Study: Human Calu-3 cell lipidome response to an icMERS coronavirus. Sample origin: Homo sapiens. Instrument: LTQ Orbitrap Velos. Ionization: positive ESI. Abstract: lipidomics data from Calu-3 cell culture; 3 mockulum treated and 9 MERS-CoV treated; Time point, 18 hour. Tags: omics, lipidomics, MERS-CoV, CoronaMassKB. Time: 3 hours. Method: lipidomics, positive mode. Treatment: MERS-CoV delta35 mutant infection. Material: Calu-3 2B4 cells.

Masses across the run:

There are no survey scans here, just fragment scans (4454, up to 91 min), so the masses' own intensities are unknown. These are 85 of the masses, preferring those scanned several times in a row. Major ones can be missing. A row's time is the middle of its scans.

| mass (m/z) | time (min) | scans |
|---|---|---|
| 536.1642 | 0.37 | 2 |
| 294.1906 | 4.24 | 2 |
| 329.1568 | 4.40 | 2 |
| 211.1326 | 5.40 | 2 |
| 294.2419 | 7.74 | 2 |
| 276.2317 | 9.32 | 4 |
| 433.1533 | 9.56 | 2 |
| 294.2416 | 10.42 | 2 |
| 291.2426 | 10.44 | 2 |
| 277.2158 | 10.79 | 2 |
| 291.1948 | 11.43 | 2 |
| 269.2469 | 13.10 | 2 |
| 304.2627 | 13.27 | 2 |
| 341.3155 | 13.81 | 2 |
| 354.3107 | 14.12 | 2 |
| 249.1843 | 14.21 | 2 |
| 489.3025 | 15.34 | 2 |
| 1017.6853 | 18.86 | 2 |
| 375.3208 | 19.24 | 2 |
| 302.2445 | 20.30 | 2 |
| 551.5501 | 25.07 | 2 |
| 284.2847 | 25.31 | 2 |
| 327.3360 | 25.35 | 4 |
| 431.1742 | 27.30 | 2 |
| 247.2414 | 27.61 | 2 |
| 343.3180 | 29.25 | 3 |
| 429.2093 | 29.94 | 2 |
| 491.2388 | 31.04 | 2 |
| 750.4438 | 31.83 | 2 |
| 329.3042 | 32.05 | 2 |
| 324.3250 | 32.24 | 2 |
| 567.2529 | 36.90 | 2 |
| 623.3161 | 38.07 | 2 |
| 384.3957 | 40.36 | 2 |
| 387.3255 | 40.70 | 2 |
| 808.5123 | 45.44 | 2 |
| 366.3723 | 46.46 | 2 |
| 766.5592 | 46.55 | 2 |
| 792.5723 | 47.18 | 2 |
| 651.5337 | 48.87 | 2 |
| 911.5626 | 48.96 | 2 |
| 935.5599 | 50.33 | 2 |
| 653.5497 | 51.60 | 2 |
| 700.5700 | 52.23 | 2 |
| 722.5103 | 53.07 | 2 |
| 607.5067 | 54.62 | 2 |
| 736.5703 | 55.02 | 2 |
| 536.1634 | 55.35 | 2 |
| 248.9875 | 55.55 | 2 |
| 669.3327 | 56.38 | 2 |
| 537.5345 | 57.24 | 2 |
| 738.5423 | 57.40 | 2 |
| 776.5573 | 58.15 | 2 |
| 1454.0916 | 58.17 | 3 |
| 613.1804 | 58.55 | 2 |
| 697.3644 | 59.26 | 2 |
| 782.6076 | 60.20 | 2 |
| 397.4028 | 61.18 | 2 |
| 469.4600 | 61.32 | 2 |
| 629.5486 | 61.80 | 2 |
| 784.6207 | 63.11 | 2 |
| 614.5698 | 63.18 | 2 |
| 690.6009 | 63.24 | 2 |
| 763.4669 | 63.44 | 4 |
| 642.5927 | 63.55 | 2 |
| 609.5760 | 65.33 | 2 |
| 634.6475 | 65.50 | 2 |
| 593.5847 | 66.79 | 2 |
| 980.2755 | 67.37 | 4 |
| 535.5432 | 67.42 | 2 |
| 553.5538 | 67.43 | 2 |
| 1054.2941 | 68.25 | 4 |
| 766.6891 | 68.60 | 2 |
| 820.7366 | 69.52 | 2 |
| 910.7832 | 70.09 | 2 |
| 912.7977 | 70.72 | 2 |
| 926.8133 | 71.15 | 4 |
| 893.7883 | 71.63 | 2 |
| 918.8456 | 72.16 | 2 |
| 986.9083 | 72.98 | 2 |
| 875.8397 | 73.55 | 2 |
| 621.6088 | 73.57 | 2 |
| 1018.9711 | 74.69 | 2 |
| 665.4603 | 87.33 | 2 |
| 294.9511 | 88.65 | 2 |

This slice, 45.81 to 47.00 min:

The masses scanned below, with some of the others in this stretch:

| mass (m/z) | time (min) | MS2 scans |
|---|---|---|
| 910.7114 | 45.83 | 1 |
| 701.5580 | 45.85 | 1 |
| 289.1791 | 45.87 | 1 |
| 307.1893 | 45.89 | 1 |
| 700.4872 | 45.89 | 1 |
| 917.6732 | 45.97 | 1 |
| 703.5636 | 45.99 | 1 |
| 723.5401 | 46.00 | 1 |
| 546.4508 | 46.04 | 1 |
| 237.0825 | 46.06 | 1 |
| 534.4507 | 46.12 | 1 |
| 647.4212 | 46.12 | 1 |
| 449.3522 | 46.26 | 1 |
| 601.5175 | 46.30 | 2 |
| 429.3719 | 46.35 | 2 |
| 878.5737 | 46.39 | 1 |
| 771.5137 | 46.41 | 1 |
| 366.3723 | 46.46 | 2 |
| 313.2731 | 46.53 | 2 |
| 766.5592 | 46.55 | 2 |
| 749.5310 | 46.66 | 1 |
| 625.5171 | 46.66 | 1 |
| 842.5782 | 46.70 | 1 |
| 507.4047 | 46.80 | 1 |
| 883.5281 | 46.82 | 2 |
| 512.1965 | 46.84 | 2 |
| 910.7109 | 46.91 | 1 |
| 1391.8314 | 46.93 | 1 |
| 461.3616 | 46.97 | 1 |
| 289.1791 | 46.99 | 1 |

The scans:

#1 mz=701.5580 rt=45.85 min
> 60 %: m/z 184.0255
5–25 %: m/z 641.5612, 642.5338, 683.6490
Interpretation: Best ion formula, uncertain: C39H78N2O6P+. This scan alone may not settle the call.

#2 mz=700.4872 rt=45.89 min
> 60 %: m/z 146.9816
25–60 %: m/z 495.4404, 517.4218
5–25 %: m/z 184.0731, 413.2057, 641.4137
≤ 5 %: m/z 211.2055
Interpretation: [M+Na]+ of PC 28:0, C36H72NO8P; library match, given at the level the spectrum supports. Belongs to phosphatidylcholine.
Peak assignments: 517.4218 C31H58NaO4+ | 495.4404 C31H59O4+ | 413.2057 C19H35NaO6P+ | 211.2055 C14H27O+ | 146.9816 C2H5NaO4P+

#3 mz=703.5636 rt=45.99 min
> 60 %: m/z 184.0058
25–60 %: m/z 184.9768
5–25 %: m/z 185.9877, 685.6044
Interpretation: Best ion formula, uncertain: C39H78N2O6P+. What was isolated is the M+2 isotope of that ion.

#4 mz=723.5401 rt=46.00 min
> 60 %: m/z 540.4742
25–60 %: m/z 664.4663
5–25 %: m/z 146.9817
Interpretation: A weak lead: SM 34:2;O2, C39H77N2O6P, [M+Na]+.
Peak assignments: 664.4663 C36H68NNaO6P+ | 540.4742 C34H63NNaO2+ | 146.9817 C2H5NaO4P+

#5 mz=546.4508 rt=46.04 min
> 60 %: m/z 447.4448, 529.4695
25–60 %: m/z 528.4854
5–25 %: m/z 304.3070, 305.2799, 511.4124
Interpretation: Best ion formula, uncertain: C34H60NO4+. This scan alone may not settle the call.

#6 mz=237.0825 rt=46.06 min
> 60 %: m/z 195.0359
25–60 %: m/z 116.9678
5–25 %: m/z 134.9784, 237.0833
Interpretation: Reads as inorganic or metal-containing ion.

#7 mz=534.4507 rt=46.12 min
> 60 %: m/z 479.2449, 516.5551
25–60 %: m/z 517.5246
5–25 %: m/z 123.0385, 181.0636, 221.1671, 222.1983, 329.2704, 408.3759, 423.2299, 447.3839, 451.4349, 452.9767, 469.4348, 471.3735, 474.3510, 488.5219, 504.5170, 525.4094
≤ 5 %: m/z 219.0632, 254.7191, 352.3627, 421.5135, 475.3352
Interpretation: Composition C33H60NO4+; not identified further. This scan alone may not settle the call. Much of the strong signal is not assigned to this ion.

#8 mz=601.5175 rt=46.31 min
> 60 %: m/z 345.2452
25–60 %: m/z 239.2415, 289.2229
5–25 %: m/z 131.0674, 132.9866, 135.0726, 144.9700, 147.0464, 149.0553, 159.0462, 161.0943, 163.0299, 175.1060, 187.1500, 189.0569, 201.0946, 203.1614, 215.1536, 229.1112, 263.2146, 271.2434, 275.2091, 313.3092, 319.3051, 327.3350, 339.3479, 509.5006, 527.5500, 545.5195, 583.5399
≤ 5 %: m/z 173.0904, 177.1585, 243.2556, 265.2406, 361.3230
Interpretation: Best ion formula, uncertain: C39H69O4+.

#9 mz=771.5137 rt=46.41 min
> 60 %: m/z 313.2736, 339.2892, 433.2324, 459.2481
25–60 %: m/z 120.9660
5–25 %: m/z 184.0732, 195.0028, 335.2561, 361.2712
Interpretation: Best ion formula, uncertain: C40H77NaO10P+.
Peak assignments: 459.2481 C21H41NaO7P+ | 433.2324 C19H39NaO7P+ | 361.2712 C21H38NaO3+ | 339.2892 C21H39O3+ | 335.2561 C19H36NaO3+ | 313.2736 C19H37O3+ | 195.0028 C3H9NaO6P+

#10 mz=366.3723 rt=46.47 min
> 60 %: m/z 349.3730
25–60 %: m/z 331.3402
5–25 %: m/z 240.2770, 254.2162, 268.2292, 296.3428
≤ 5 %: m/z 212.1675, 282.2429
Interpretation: Composition C24H48NO+; not identified further. This scan alone may not settle the call.

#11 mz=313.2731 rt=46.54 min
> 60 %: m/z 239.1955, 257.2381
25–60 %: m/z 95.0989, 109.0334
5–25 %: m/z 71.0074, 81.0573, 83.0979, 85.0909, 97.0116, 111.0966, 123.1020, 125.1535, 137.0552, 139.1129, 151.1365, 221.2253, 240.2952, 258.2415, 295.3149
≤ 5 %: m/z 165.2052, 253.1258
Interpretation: Composition C19H37O3+; not identified further. This scan alone may not settle the call.

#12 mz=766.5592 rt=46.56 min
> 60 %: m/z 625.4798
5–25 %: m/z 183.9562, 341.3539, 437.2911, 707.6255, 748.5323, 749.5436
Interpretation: Best ion formula, uncertain: C40H81NO10P+.
Peak assignments: 625.4798 C33H70O8P+

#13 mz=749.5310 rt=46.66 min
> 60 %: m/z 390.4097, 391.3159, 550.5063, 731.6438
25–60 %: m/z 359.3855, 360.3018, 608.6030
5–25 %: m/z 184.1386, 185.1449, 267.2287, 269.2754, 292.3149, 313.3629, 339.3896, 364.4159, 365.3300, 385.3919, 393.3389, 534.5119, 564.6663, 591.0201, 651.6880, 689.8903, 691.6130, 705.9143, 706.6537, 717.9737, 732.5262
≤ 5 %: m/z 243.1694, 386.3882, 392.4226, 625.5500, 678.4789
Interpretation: Best ion formula, uncertain: C40H78O10P+. Another ion of the same compound would help confirm this. Much of the strong signal is not assigned to this ion.

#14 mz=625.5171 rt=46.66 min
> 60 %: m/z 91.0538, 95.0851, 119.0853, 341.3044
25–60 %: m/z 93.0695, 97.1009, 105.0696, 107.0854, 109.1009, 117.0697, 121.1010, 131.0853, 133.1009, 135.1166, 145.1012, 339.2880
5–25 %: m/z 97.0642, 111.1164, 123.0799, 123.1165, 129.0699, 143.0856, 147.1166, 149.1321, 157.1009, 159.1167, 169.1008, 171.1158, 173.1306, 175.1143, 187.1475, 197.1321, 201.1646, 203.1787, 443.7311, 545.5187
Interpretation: Best ion formula, uncertain: C41H69O4+.
Peak assignments: 341.3044 C21H41O3+ | 339.2880 C21H39O3+ | 203.1787 C15H23+ | 197.1321 C15H17+ | 187.1475 C14H19+ | 171.1158 C13H15+ | 169.1008 C13H13+ | 159.1167 C12H15+ | 157.1009 C12H13+ | 149.1321 C11H17+ | 147.1166 C11H15+ | 145.1012 C11H13+ | 143.0856 C11H11+ | 135.1166 C10H15+ | 133.1009 C10H13+ | 131.0853 C10H11+ | 129.0699 C10H9+ | 123.1165 C9H15+ | 123.0799 C8H11O+ | 121.1010 C9H13+ | 119.0853 C9H11+ | 117.0697 C9H9+ | 111.1164 C8H15+ | 109.1009 C8H13+ | 107.0854 C8H11+ | 105.0696 C8H9+ | 97.1009 C7H13+ | 97.0642 C6H9O+ | 95.0851 C7H11+ | 93.0695 C7H9+ | 91.0538 C7H7+

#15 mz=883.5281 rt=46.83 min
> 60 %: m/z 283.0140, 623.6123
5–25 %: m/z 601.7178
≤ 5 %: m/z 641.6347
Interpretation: Best ion formula, uncertain: C45H81NaO13P+.

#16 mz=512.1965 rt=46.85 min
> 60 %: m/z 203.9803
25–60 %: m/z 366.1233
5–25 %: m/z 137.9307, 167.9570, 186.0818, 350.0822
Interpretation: Composition C20H34NO14+; not identified further. This scan alone may not settle the call. Much of the strong signal is not assigned to this ion.

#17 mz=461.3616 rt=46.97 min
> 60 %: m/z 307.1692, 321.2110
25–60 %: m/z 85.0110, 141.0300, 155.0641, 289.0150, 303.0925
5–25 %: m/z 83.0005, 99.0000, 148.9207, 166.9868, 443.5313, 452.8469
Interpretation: Composition C29H49O4+; not identified further. This scan alone may not settle the call. Much of the strong signal is not assigned to this ion.

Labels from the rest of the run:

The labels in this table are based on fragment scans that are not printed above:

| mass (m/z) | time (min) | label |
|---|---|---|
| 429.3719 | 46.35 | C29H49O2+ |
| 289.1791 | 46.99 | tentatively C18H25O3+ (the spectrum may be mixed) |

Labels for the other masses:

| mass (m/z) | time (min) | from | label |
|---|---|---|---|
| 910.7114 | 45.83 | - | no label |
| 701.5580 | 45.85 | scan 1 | tentatively C39H78N2O6P+ |
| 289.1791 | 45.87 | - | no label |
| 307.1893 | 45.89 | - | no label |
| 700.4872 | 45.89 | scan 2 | putatively PC 28:0, C36H72NO8P [M+Na]+ |
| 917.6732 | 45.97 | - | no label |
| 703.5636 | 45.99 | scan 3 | perhaps an isotope peak of C39H78N2O6P+ |
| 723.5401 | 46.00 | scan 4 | tentatively SM 34:2;O2, C39H77N2O6P [M+Na]+ |
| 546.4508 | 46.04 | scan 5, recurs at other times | tentatively C34H60NO4+ (perhaps background, or a peak's tail) |
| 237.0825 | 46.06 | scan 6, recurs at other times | probably an inorganic or metal-containing ion (perhaps background, or a peak's tail) |
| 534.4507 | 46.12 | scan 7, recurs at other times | probably C33H60NO4+ (the spectrum may be mixed) (perhaps background, or a peak's tail) |
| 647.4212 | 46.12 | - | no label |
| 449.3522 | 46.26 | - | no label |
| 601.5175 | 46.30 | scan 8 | tentatively C39H69O4+ |
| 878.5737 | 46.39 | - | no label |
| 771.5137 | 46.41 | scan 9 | tentatively C40H77NaO10P+ |
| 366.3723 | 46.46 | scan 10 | probably C24H48NO+ |
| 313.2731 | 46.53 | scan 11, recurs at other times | probably C19H37O3+ (perhaps background, or a peak's tail) |
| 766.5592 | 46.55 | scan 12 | tentatively C40H81NO10P+ |
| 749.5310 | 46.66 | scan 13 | tentatively C40H78O10P+ (the spectrum may be mixed) |
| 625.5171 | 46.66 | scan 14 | tentatively C41H69O4+ |
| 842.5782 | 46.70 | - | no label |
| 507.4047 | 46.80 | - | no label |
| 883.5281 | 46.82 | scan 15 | tentatively C45H81NaO13P+ |
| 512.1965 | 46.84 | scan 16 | probably C20H34NO14+ (the spectrum may be mixed) |
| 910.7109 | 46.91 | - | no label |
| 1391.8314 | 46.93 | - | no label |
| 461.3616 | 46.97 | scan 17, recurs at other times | probably C29H49O4+ (the spectrum may be mixed) (perhaps background, or a peak's tail) |